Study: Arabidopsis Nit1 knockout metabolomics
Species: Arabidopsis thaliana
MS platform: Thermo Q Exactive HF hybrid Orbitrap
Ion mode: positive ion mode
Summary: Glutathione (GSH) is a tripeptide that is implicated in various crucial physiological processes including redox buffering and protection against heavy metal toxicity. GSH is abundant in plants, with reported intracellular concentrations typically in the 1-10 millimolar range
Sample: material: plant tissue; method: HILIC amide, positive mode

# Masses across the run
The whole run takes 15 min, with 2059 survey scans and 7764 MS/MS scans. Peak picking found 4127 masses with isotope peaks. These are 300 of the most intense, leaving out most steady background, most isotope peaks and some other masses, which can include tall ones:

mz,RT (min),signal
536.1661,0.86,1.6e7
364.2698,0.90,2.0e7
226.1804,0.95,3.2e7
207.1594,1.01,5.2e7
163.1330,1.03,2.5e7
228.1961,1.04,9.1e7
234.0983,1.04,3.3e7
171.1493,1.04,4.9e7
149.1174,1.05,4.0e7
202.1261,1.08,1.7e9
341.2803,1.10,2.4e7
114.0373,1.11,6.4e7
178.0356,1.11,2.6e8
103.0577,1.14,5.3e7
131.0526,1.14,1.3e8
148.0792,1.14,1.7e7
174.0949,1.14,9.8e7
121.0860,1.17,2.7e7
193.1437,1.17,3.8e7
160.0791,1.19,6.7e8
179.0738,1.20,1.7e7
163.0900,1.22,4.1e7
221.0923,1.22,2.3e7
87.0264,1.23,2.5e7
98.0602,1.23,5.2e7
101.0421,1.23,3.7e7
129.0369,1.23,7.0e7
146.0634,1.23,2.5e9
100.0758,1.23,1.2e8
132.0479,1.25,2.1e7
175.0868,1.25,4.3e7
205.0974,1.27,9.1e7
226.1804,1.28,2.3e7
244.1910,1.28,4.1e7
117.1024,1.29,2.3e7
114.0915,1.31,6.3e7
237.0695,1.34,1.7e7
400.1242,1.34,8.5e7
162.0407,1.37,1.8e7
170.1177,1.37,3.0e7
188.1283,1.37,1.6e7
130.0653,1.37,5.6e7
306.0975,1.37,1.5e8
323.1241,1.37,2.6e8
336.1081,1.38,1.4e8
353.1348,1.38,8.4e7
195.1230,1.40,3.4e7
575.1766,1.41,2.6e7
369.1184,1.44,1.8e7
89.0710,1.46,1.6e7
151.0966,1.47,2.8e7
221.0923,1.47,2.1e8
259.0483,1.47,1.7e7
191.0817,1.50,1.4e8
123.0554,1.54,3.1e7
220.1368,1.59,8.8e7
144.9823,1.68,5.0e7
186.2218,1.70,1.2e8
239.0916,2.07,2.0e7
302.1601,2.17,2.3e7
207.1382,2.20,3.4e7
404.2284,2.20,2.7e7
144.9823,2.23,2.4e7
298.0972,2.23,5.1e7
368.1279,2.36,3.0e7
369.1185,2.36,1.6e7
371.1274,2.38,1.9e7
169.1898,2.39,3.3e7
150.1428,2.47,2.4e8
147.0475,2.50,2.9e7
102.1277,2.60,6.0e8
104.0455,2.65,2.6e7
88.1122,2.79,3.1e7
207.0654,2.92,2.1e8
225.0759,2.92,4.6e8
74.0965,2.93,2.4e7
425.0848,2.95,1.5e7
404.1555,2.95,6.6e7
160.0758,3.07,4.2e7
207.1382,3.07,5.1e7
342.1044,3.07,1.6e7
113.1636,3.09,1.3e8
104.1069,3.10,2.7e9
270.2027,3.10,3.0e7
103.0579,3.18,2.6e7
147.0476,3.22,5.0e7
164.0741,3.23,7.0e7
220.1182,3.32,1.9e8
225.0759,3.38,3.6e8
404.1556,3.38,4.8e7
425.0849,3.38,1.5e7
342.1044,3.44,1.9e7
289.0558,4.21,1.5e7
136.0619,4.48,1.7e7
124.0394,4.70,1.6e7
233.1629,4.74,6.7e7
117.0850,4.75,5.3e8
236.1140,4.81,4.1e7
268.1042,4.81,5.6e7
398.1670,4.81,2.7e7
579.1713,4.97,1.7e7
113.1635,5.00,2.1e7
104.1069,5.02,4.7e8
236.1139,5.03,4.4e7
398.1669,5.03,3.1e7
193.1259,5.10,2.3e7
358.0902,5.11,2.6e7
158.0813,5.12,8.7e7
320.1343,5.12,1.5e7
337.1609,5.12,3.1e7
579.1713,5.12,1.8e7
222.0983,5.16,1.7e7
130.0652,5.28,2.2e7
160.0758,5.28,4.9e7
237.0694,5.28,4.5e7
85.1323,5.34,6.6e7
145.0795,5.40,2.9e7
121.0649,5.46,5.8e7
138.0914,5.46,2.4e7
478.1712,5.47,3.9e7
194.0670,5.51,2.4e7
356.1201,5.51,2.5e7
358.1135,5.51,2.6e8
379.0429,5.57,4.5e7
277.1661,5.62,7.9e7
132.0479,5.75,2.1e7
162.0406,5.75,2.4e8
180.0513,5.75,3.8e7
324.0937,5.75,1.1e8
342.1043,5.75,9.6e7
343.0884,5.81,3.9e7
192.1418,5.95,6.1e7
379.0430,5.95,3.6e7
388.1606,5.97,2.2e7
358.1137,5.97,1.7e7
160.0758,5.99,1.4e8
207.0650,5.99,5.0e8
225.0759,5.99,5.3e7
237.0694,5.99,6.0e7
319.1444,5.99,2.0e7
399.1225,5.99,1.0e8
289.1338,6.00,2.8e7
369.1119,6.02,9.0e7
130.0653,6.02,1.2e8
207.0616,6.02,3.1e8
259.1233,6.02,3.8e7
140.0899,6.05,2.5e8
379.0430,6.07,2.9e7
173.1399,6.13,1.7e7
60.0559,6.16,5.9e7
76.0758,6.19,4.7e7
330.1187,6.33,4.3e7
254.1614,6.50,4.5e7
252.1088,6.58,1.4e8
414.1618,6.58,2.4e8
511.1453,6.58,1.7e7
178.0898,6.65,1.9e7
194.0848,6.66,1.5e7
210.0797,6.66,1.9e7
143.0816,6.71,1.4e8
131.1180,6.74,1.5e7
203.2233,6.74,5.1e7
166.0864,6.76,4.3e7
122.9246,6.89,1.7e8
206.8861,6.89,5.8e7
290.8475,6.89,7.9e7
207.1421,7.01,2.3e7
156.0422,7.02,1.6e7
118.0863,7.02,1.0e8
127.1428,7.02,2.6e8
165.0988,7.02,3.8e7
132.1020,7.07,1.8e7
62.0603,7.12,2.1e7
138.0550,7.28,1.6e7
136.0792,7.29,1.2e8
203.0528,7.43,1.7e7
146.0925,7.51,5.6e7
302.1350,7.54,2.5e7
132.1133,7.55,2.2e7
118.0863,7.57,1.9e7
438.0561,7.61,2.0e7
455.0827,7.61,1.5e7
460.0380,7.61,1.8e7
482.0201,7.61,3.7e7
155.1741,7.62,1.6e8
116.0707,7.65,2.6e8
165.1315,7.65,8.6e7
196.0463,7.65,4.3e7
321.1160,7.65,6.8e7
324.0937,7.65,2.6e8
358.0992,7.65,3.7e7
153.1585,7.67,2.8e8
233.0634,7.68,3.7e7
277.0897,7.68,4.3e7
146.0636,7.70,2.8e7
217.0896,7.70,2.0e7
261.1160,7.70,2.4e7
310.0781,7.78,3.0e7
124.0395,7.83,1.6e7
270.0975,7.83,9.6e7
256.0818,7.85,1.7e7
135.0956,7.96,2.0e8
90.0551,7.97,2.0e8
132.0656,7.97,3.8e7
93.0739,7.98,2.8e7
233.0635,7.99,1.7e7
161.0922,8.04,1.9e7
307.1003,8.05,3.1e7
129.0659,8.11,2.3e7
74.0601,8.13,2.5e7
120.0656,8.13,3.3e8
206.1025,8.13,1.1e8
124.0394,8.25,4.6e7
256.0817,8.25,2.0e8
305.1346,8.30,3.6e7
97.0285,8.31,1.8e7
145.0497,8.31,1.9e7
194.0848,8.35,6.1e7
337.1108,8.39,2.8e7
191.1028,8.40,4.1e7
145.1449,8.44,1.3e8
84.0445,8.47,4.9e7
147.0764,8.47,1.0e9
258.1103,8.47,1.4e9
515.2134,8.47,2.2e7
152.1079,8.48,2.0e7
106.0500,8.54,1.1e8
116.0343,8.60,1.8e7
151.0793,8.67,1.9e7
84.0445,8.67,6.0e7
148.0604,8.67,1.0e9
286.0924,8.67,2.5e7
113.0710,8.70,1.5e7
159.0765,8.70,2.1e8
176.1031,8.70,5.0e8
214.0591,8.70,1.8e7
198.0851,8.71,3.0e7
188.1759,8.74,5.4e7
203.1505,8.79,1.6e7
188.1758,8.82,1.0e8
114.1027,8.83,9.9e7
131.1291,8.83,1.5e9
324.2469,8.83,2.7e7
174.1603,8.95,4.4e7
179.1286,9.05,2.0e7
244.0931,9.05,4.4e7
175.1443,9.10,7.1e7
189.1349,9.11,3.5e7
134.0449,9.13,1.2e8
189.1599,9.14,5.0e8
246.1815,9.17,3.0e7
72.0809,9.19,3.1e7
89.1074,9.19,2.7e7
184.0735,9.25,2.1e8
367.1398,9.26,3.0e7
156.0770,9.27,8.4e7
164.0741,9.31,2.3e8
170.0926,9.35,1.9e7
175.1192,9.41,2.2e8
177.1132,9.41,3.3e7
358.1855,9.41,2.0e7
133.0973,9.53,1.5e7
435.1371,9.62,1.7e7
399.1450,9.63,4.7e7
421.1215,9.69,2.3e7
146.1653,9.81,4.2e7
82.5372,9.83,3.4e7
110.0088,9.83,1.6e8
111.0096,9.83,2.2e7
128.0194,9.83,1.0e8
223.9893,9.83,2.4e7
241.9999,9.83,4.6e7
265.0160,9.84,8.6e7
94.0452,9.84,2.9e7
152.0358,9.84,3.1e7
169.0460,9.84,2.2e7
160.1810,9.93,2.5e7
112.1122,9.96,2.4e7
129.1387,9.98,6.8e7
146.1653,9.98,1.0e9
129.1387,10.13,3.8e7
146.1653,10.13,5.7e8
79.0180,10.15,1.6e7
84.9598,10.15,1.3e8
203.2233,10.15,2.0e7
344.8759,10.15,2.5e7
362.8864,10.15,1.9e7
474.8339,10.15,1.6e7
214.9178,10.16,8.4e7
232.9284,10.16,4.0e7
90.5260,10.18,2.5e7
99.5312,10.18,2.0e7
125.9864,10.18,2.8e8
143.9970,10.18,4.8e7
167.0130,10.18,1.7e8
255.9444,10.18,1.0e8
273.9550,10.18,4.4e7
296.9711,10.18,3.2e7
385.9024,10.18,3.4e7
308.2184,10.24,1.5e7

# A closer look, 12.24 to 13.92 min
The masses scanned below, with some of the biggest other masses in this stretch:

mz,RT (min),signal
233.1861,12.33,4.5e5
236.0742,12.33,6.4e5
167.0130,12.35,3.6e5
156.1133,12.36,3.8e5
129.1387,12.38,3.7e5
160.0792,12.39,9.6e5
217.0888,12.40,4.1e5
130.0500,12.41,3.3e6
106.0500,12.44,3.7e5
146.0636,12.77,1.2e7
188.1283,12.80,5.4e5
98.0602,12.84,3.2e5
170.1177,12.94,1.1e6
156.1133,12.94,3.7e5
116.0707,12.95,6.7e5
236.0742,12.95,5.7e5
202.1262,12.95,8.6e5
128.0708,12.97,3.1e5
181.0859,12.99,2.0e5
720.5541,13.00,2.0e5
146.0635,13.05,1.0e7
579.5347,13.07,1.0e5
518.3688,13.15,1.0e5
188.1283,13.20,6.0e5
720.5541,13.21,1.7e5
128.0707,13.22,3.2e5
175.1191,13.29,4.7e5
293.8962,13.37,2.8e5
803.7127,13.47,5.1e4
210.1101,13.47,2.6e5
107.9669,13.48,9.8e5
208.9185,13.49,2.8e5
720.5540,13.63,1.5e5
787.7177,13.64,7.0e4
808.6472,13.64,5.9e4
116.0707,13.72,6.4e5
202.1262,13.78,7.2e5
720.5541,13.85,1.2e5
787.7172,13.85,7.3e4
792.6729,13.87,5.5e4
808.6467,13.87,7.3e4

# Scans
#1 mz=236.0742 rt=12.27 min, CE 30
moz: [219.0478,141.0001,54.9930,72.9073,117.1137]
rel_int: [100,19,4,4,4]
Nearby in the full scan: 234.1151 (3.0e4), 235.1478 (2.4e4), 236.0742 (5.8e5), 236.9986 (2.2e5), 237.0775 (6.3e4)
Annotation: Tentative composition C12H14NO2S+. (p = 0.76).
Fragment ions: 219.0478 C12H11O2S+ loss of NH3; 141.0001 C6H5O2S+ loss of C6H9N

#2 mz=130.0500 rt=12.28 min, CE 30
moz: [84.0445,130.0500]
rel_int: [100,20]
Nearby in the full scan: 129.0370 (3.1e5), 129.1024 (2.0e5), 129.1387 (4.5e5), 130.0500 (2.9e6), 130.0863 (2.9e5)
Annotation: Likely formula C5H7NO3 ([M+H]+, ion C5H8NO3+). (p = 0.78).
Candidates for C5H7NO3 [M+H]+, with the chance of each: Pyroglutamic acid, O=C1CCC(C(=O)O)N1 30%; something else 70%
Fragment ions: 130.0500 C5H8NO3+ precursor; 84.0445 C4H6NO+ loss of CH2O2

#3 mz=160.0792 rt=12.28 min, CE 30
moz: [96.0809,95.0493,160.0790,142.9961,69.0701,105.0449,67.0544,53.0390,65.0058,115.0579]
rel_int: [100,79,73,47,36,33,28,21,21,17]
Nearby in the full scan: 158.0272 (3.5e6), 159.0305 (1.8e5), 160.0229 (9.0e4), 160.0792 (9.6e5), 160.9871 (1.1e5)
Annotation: [M+H]+ of C7H13NOS; best candidate, uncertain: 6-methylsulfinylhexanenitrile, C[S+]([O-])CCCCCC#N. (p = 0.52).
Candidates for C7H13NOS [M+H]+, with the chance of each: 6-methylsulfinylhexanenitrile, C[S+]([O-])CCCCCC#N 52%; 6-(methylthio)hexanenitrile oxide, CSCCCCCC#[N+][O-] 7%; something else 41%
Fragment ions: 160.0790 C7H14NOS+ precursor; 115.0579 C6H11S+ loss of CH3NO; 96.0809 C6H10N+ loss of CH4OS; 95.0493 C6H7O+; 69.0701 C5H9+ loss of C2H5NOS; 67.0544 C5H7+ loss of C2H7NOS; 65.0058 CH5OS+ loss of C6H9N; 53.0390 C4H5+

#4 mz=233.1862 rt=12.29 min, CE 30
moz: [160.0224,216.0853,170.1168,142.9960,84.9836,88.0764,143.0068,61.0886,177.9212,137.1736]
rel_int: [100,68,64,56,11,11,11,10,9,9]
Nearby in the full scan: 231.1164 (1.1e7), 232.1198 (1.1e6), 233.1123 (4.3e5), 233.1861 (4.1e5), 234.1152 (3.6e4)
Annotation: Tentative composition C11H25N2O3+. Some main peaks are unassigned, so the spectrum may be mixed. The spectrum may be mixed.

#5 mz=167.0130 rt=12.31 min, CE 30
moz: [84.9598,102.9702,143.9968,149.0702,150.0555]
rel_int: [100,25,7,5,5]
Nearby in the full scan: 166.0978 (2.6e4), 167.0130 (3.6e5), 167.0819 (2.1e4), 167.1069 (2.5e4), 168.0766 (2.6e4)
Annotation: Reads as inorganic or metal-containing ion. (p = 0.80)

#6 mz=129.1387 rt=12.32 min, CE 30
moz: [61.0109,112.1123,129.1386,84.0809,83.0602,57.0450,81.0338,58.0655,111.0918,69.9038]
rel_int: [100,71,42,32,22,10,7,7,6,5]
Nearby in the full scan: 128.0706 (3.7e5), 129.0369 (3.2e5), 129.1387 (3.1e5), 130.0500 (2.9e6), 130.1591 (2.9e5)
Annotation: Composition C7H17N2+; not identified further. A better scan would help confirm this. The spectrum may be mixed.

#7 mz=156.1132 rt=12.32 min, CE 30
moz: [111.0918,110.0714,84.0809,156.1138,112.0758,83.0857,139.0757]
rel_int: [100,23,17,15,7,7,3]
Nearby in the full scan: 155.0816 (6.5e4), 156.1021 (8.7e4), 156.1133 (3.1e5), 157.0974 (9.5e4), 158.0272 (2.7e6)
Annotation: Likely formula C7H13N3O ([M+H]+, ion C7H14N3O+). (p = 0.71). Likely class: Carboxylic acids and derivatives.
Fragment ions: 156.1138 C7H14N3O+ precursor; 111.0918 C6H11N2+ loss of CH3NO; 110.0714 C5H8N3+ loss of C2H6O; 84.0809 C5H10N+ loss of C2H4N2O; 83.0857 C6H11+ loss of CH3N3O

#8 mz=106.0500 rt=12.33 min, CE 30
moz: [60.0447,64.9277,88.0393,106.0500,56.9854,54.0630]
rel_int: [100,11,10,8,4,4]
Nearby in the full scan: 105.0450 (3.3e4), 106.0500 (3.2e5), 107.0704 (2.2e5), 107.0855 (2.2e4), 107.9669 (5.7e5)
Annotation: [M+H]+ of C3H7NO3; best candidate, uncertain: SERINE, NC(CO)C(=O)O. (p = 0.62). Likely class: Carboxylic acids and derivatives.
Candidates for C3H7NO3 [M+H]+, with the chance of each: SERINE, NC(CO)C(=O)O 62%; something else 38%
Fragment ions: 106.0500 C3H8NO3+ precursor; 88.0393 C3H6NO2+ loss of H2O; 60.0447 C2H6NO+ loss of CH2O2

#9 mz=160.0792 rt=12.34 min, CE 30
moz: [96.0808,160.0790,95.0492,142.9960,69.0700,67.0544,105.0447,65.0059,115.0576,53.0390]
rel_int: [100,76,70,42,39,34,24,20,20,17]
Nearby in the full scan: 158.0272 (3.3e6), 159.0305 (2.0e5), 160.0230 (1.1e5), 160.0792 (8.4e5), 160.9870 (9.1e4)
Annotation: [M+H]+ of C7H13NOS; best candidate, uncertain: 6-methylsulfinylhexanenitrile, C[S+]([O-])CCCCCC#N. (p = 0.52).
Candidates for C7H13NOS [M+H]+, with the chance of each: 6-methylsulfinylhexanenitrile, C[S+]([O-])CCCCCC#N 52%; 6-(methylthio)hexanenitrile oxide, CSCCCCCC#[N+][O-] 7%; something else 41%
Fragment ions: 160.0790 C7H14NOS+ precursor; 115.0576 C6H11S+ loss of CH3NO; 96.0808 C6H10N+ loss of CH4OS; 95.0492 C6H7O+; 69.0700 C5H9+ loss of C2H5NOS; 67.0544 C5H7+ loss of C2H7NOS; 65.0059 CH5OS+ loss of C6H9N; 53.0390 C4H5+

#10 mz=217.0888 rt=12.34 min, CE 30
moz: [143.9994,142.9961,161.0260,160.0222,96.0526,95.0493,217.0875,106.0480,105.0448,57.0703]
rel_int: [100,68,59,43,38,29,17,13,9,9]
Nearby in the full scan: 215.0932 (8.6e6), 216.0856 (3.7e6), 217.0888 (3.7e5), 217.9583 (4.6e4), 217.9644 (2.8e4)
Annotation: Reads as magnesium adduct ion (MgC4H16N3O4Na+). (p = 0.55)

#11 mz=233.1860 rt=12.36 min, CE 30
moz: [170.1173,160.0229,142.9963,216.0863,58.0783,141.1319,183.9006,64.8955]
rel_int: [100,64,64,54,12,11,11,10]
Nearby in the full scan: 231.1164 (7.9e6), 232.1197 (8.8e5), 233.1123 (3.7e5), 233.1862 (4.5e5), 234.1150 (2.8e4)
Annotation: Tentative composition C11H25N2O3+. Some main peaks are unassigned, so the spectrum may be mixed.

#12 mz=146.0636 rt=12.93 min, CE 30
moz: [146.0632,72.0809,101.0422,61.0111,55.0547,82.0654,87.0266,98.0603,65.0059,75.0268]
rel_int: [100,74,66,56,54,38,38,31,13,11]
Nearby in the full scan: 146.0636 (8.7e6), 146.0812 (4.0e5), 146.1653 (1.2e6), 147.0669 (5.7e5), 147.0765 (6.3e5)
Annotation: Composition C6H12NOS+; not identified further. (p = 1.00). Likely class: Sulfoxides.
Fragment ions: 146.0632 C6H12NOS+ precursor; 101.0422 C5H9S+ loss of CH3NO; 98.0603 C5H8NO+ loss of CH4S; 87.0266 C4H7S+ loss of C2H5NO; 82.0654 C5H8N+ loss of CH4OS; 75.0268 C3H7S+ loss of C3H5NO; 72.0809 C4H10N+ loss of C2H2OS; 65.0059 CH5OS+ loss of C5H7N; 61.0111 C2H5S+ loss of C4H7NO; 55.0547 C4H7+ loss of C2H5NOS

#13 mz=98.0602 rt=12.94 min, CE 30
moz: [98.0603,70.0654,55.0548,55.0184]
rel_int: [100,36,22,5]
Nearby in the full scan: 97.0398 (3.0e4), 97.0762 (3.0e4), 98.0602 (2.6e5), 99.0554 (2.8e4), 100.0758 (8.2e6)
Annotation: Composition C5H8NO+; not identified further. May be an in-source fragment. (p = 1.00).
Fragment ions: 98.0603 C5H8NO+ precursor; 70.0654 C4H8N+ loss of CO; 55.0548 C4H7+ loss of HNCO; 55.0184 C3H3O+ loss of C2H5N

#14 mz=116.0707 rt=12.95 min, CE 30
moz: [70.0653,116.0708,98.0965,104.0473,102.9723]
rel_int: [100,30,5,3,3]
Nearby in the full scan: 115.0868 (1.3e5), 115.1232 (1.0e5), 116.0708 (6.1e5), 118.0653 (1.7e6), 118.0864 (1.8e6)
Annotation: Composition C5H10NO2+; not identified further. (p = 1.00). Likely class: Carboxylic acids and derivatives. May be an in-source fragment.
Fragment ions: 116.0708 C5H10NO2+ precursor; 70.0653 C4H8N+ loss of CH2O2

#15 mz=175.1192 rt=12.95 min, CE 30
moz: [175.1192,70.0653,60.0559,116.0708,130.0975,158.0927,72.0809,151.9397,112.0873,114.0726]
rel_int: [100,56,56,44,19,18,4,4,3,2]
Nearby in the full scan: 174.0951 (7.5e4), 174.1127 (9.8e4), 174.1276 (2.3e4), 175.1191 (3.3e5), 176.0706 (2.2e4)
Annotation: [M+H]+ of Arginine (C6H14N4O2); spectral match. O=C(O)C(N)CCCN=C(N)N. Compound class: Organic acids and derivatives / Carboxylic acids and derivatives.
Fragment ions: 175.1192 C6H15N4O2+ precursor; 158.0927 C6H12N3O2+ loss of NH3; 130.0975 C5H12N3O+ loss of CH3NO; 116.0708 C5H10NO2+ loss of CH5N3; 112.0873 C5H10N3+ loss of CH5NO2; 72.0809 C4H10N+; 70.0653 C4H8N+

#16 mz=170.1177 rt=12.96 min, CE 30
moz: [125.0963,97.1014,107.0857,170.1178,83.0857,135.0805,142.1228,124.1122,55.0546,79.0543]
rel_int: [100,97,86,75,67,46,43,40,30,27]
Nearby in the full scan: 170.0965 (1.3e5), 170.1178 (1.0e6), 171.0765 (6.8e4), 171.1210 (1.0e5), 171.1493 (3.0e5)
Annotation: Composition C9H16NO2+; not identified further. (p = 1.00).
Fragment ions: 170.1178 C9H16NO2+ precursor; 142.1228 C8H16NO+ loss of CO; 135.0805 C9H11O+ loss of H2O + NH3; 125.0963 C8H13O+ loss of CH3NO; 124.1122 C8H14N+ loss of CH2O2; 107.0857 C8H11+ loss of CH5NO2; 97.1014 C7H13+ loss of C2H3NO2; 83.0857 C6H11+ loss of C3H5NO2; 79.0543 C6H7+ loss of C3H9NO2; 55.0546 C4H7+

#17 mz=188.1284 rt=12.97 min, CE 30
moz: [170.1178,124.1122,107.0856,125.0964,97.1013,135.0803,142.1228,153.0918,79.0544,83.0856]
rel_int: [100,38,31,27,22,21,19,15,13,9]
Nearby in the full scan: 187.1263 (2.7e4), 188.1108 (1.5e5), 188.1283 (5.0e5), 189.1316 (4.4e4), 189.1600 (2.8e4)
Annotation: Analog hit: Azelaic acid | O=C(O)CCCCCCCC(=O)O | [M+H]+ | delta -0.9840 | +HN -O. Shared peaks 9, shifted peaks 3. Formula C9H17NO3, [M+H]+. The link is tentative.
Fragment ions: 170.1178 C9H16NO2+ loss of H2O; 153.0918 C9H13O2+ loss of H2O + NH3; 142.1228 C8H16NO+ loss of CH2O2; 135.0803 C9H11O+ loss of 2 H2O + NH3; 125.0964 C8H13O+ loss of CH5NO2; 124.1122 C8H14N+ loss of CH2O2 + H2O; 107.0856 C8H11+; 97.1013 C7H13+ loss of C2H5NO3; 83.0856 C6H11+; 79.0544 C6H7+

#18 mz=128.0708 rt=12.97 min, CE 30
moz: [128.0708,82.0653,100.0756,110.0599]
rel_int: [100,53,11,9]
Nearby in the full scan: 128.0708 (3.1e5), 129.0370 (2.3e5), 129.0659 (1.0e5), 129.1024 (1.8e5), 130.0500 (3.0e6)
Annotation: Composition C6H10NO2+; not identified further. (p = 1.00).
Fragment ions: 128.0708 C6H10NO2+ precursor; 110.0599 C6H8NO+ loss of H2O; 100.0756 C5H10NO+ loss of CO; 82.0653 C5H8N+ loss of CH2O2

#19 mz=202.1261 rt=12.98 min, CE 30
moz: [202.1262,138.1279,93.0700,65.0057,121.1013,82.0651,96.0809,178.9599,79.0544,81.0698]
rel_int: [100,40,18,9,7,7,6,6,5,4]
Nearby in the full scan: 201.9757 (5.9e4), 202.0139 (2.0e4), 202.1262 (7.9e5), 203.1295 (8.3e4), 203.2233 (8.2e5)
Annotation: Level 3: C10H19NOS | [M+H]+ | 9-methanesulfinylnonanenitrile or isomer | CS(=O)CCCCCCCCC#N.
Fragment ions: 202.1262 C10H20NOS+ precursor; 138.1279 C9H16N+ loss of CH4OS; 121.1013 C9H13+; 96.0809 C6H10N+; 93.0700 C7H9+; 82.0651 C5H8N+; 81.0698 C6H9+; 79.0544 C6H7+

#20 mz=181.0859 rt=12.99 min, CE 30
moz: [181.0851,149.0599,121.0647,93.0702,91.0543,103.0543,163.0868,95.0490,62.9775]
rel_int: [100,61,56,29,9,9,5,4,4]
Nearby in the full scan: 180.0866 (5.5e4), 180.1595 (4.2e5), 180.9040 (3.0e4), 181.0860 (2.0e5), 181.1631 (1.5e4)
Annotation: Composition C10H13O3+; not identified further. (p = 1.00).
Candidates for C10H14O4 [M+H-H2O]+, with the chance of each: 1-(4-hydroxy-3,5-dimethoxyphenyl)ethanol, COc1cc(C(C)O)cc(OC)c1O 18%; 4-(2-hydroxyethyl)-2,6-dimethoxyphenol, COc1cc(CCO)cc(OC)c1O 4%; something else 78%
Fragment ions: 181.0851 C10H13O3+ precursor; 149.0599 C9H9O2+ loss of CH4O; 121.0647 C8H9O+ loss of C2H4O2; 103.0543 C8H7+ loss of C2H6O3; 95.0490 C6H7O+ loss of C4H6O2; 93.0702 C7H9+ loss of C3H4O3; 91.0543 C7H7+ loss of C3H6O3

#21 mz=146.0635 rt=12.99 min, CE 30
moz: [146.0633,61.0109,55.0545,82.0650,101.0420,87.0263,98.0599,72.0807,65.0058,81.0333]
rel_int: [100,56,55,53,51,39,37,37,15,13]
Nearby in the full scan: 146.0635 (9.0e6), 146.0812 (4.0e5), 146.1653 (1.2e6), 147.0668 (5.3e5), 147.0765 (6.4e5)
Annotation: Composition C6H12NOS+; not identified further. (p = 1.00). Likely class: Sulfoxides.
Fragment ions: 146.0633 C6H12NOS+ precursor; 101.0420 C5H9S+ loss of CH3NO; 98.0599 C5H8NO+ loss of CH4S; 87.0263 C4H7S+ loss of C2H5NO; 82.0650 C5H8N+ loss of CH4OS; 81.0333 C5H5O+; 72.0807 C4H10N+ loss of C2H2OS; 65.0058 CH5OS+ loss of C5H7N; 61.0109 C2H5S+ loss of C4H7NO; 55.0545 C4H7+ loss of C2H5NOS

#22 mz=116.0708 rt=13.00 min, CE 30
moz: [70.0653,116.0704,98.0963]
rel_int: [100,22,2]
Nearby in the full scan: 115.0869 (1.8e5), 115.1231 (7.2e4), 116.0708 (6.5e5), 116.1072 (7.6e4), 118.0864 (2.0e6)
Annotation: Composition C5H10NO2+; not identified further. (p = 1.00). Likely class: Carboxylic acids and derivatives. May be an in-source fragment.
Fragment ions: 116.0704 C5H10NO2+ precursor; 70.0653 C4H8N+ loss of CH2O2

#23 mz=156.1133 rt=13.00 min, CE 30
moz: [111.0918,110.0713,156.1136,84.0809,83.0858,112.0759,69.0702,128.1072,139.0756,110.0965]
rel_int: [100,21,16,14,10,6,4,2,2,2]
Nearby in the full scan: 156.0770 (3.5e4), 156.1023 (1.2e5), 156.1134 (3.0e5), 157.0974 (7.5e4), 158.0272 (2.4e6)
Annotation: Composition C7H14N3O+; not identified further. (p = 0.98). Likely class: Carboxylic acids and derivatives.
Fragment ions: 156.1136 C7H14N3O+ precursor; 111.0918 C6H11N2+ loss of CH3NO; 110.0713 C5H8N3+ loss of C2H6O; 84.0809 C5H10N+ loss of C2H4N2O; 83.0858 C6H11+ loss of CH3N3O; 69.0702 C5H9+ loss of C2H5N3O

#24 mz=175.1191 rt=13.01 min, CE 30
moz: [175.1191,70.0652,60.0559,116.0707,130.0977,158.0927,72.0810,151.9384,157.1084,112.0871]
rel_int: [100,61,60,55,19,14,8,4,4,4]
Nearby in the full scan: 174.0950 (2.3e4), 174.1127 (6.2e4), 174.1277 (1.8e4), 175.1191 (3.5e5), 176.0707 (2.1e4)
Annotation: Level 2: Arginine | C6H14N4O2 | [M+H]+ | NC(N)=NCCCC(N)C(=O)O. Compound class: Organic acids and derivatives > Carboxylic acids and derivatives.
Fragment ions: 175.1191 C6H15N4O2+ precursor; 158.0927 C6H12N3O2+ loss of NH3; 157.1084 C6H13N4O+ loss of H2O; 130.0977 C5H12N3O+ loss of CH3NO; 116.0707 C5H10NO2+ loss of CH5N3; 112.0871 C5H10N3+ loss of CH5NO2; 72.0810 C4H10N+; 70.0652 C4H8N+

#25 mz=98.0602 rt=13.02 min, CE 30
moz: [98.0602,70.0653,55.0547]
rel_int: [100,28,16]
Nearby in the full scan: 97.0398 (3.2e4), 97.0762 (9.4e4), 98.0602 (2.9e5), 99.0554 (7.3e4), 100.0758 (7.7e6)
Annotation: Composition C5H8NO+; not identified further. May be an in-source fragment. (p = 1.00).
Fragment ions: 98.0602 C5H8NO+ precursor; 70.0653 C4H8N+ loss of CO; 55.0547 C4H7+ loss of HNCO

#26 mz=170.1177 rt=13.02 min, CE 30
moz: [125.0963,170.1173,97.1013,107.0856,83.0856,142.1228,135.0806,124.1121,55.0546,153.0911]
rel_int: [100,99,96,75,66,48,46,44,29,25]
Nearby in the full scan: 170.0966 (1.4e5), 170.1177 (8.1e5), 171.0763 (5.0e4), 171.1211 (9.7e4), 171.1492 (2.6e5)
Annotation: Composition C9H16NO2+; not identified further. (p = 1.00).
Fragment ions: 170.1173 C9H16NO2+ precursor; 153.0911 C9H13O2+ loss of NH3; 142.1228 C8H16NO+ loss of CO; 135.0806 C9H11O+ loss of H2O + NH3; 125.0963 C8H13O+ loss of CH3NO; 124.1121 C8H14N+ loss of CH2O2; 107.0856 C8H11+ loss of CH5NO2; 97.1013 C7H13+ loss of C2H3NO2; 83.0856 C6H11+ loss of C3H5NO2; 55.0546 C4H7+

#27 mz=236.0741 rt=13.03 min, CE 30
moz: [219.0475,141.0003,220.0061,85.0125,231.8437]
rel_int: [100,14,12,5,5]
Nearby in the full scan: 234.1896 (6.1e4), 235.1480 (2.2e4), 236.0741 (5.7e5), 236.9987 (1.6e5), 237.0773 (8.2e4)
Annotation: Composition C12H14NO2S+; not identified further. (p = 0.94).
Fragment ions: 219.0475 C12H11O2S+ loss of NH3; 141.0003 C6H5O2S+ loss of C6H9N

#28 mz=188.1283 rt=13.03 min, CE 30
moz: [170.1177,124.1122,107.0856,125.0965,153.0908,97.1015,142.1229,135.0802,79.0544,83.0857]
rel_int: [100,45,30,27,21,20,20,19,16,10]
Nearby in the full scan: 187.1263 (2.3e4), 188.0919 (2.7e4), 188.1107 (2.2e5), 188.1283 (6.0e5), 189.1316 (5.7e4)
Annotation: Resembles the [M+H]+ spectrum of Azelaic acid (O=C(O)CCCCCCCC(=O)O, m/z 189.1121); the precursor differs by +HN -O. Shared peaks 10, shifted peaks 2. So [M+H]+ of C9H17NO3. The formula is firmer than the structure.
Fragment ions: 170.1177 C9H16NO2+ loss of H2O; 153.0908 C9H13O2+ loss of H2O + NH3; 142.1229 C8H16NO+ loss of CH2O2; 135.0802 C9H11O+ loss of 2 H2O + NH3; 125.0965 C8H13O+ loss of CH5NO2; 124.1122 C8H14N+ loss of CH2O2 + H2O; 107.0856 C8H11+; 97.1015 C7H13+ loss of C2H5NO3; 83.0857 C6H11+; 79.0544 C6H7+

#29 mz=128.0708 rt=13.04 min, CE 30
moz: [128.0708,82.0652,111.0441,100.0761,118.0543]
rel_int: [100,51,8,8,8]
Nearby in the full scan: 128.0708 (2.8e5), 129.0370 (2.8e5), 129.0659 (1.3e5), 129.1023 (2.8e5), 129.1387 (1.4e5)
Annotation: Composition C6H10NO2+; not identified further. (p = 0.99). Likely class: Carboxylic acids and derivatives.
Candidates for C6H9NO2 [M+H]+, with the chance of each: 3-Ethylidene-azetidine-2-carboxylic acid, CC=C1CNC1C(=O)O 14%; 4-methyl-2,5-dihydro-1H-pyrrole-2-carboxylic acid, CC1=CC(C(=O)O)NC1 4%; Baikiain, O=C(O)C1CC=CCN1 3%; something else 79%
Fragment ions: 128.0708 C6H10NO2+ precursor; 111.0441 C6H7O2+ loss of NH3; 100.0761 C5H10NO+ loss of CO; 82.0652 C5H8N+ loss of CH2O2

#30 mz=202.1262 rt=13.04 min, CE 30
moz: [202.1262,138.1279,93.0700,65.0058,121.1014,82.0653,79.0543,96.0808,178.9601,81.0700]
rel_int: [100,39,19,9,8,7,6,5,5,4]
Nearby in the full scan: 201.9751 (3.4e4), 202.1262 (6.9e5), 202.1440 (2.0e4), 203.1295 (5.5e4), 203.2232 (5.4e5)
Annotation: Level 3: C10H19NOS | [M+H]+ | 9-methanesulfinylnonanenitrile or isomer | CS(=O)CCCCCCCCC#N. Compound class: Sulfoxides.
Fragment ions: 202.1262 C10H20NOS+ precursor; 138.1279 C9H16N+ loss of CH4OS; 121.1014 C9H13+; 96.0808 C6H10N+; 93.0700 C7H9+; 82.0653 C5H8N+; 81.0700 C6H9+; 79.0543 C6H7+

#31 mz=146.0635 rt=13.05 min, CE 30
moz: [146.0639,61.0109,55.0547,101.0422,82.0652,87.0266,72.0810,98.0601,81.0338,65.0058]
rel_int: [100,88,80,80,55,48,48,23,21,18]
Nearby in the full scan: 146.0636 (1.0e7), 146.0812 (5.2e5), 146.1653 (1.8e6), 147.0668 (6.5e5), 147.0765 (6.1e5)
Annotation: Composition C6H12NOS+; not identified further. (p = 1.00). Likely class: Sulfoxides.
Fragment ions: 146.0639 C6H12NOS+ precursor; 101.0422 C5H9S+ loss of CH3NO; 98.0601 C5H8NO+ loss of CH4S; 87.0266 C4H7S+ loss of C2H5NO; 82.0652 C5H8N+ loss of CH4OS; 81.0338 C5H5O+; 72.0810 C4H10N+ loss of C2H2OS; 65.0058 CH5OS+ loss of C5H7N; 61.0109 C2H5S+ loss of C4H7NO; 55.0547 C4H7+ loss of C2H5NOS

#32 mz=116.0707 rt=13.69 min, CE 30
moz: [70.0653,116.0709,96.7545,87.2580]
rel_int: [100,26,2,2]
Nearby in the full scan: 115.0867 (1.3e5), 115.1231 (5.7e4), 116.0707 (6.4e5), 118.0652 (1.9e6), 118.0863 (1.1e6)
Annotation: Likely Proline, O=C(O)C1CCCN1 (C5H9NO2, [M+H]+). (p = 0.89). Likely class: Carboxylic acids and derivatives. A better scan would help confirm this.
Candidates for C5H9NO2 [M+H]+, with the chance of each: Proline, O=C(O)C1CCCN1 89%; something else 11%
Fragment ions: 116.0709 C5H10NO2+ precursor; 70.0653 C4H8N+ pyrrolinium (proline/pyrrolidine immonium)

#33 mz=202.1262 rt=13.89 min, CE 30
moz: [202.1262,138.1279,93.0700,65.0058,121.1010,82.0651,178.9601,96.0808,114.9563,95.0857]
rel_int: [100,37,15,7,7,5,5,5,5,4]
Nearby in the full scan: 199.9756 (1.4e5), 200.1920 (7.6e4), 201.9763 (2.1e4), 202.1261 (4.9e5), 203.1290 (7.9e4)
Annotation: Likely 9-methanesulfinylnonanenitrile, C[S+]([O-])CCCCCCCCC#N (C10H19NOS, [M+H]+). (p = 0.78). Likely class: Sulfoxides.
Candidates for C10H19NOS [M+H]+, with the chance of each: 9-methanesulfinylnonanenitrile, C[S+]([O-])CCCCCCCCC#N 78%; something else 22%
Fragment ions: 202.1262 C10H20NOS+ precursor; 138.1279 C9H16N+ loss of CH4OS; 121.1010 C9H13+; 96.0808 C6H10N+; 95.0857 C7H11+; 93.0700 C7H9+; 82.0651 C5H8N+; 65.0058 CH5OS+

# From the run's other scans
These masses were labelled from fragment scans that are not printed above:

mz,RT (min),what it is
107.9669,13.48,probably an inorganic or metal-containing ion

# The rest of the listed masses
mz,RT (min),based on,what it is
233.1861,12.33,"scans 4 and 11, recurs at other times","tentatively C11H25N2O3+ (the spectrum may be mixed) (perhaps background, or a peak's tail)"
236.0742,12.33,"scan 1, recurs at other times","tentatively C12H14NO2S+ (perhaps background, or a peak's tail)"
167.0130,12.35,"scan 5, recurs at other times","probably an inorganic or metal-containing ion (perhaps background, or a peak's tail)"
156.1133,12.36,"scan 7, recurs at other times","probably C7H13N3O [M+H]+ (perhaps background, or a peak's tail)"
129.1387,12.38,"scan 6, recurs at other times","probably C7H17N2+ (the spectrum may be mixed) (perhaps background, or a peak's tail)"
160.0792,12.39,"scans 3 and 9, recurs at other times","tentatively 6-methylsulfinylhexanenitrile, C7H13NOS [M+H]+ (perhaps background, or a peak's tail)"
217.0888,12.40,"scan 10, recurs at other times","probably a magnesium adduct ion (perhaps background, or a peak's tail)"
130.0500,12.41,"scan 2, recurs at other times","probably C5H7NO3 [M+H]+ (perhaps background, or a peak's tail)"
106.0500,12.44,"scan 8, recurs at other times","tentatively SERINE, C3H7NO3 [M+H]+ (perhaps background, or a peak's tail)"
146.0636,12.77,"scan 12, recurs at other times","C6H12NOS+ (perhaps background, or a peak's tail)"
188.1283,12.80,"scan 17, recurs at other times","probably C9H17NO3 [M+H]+ (perhaps background, or a peak's tail)"
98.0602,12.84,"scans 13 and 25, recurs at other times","C5H8NO+ (perhaps background, or a peak's tail)"
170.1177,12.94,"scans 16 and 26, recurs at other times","C9H16NO2+ (perhaps background, or a peak's tail)"
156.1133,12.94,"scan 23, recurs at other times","C7H14N3O+ (perhaps background, or a peak's tail)"
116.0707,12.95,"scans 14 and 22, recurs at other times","C5H10NO2+ (perhaps background, or a peak's tail)"
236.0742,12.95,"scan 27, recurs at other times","C12H14NO2S+ (perhaps background, or a peak's tail)"
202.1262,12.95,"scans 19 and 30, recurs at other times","tentatively 9-methanesulfinylnonanenitrile or an isomer, C10H19NOS [M+H]+ (perhaps background, or a peak's tail)"
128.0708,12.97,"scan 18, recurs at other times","C6H10NO2+ (perhaps background, or a peak's tail)"
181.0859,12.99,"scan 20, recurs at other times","C10H13O3+ (perhaps background, or a peak's tail)"
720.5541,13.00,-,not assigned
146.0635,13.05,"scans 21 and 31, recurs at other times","C6H12NOS+ (perhaps background, or a peak's tail)"
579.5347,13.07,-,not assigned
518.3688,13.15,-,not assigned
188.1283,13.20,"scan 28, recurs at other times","probably C9H17NO3 [M+H]+ (perhaps background, or a peak's tail)"
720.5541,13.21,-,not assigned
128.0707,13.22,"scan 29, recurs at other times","C6H10NO2+ (perhaps background, or a peak's tail)"
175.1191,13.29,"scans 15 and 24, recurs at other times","putatively Arginine, C6H14N4O2 [M+H]+ (perhaps background, or a peak's tail)"
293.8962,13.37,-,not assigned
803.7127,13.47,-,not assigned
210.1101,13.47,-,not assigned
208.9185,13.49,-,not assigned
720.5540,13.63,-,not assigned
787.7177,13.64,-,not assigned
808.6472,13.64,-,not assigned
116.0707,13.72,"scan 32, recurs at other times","likely Proline, C5H9NO2 [M+H]+ (perhaps background, or a peak's tail)"
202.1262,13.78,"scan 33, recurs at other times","likely 9-methanesulfinylnonanenitrile, C10H19NOS [M+H]+ (perhaps background, or a peak's tail)"
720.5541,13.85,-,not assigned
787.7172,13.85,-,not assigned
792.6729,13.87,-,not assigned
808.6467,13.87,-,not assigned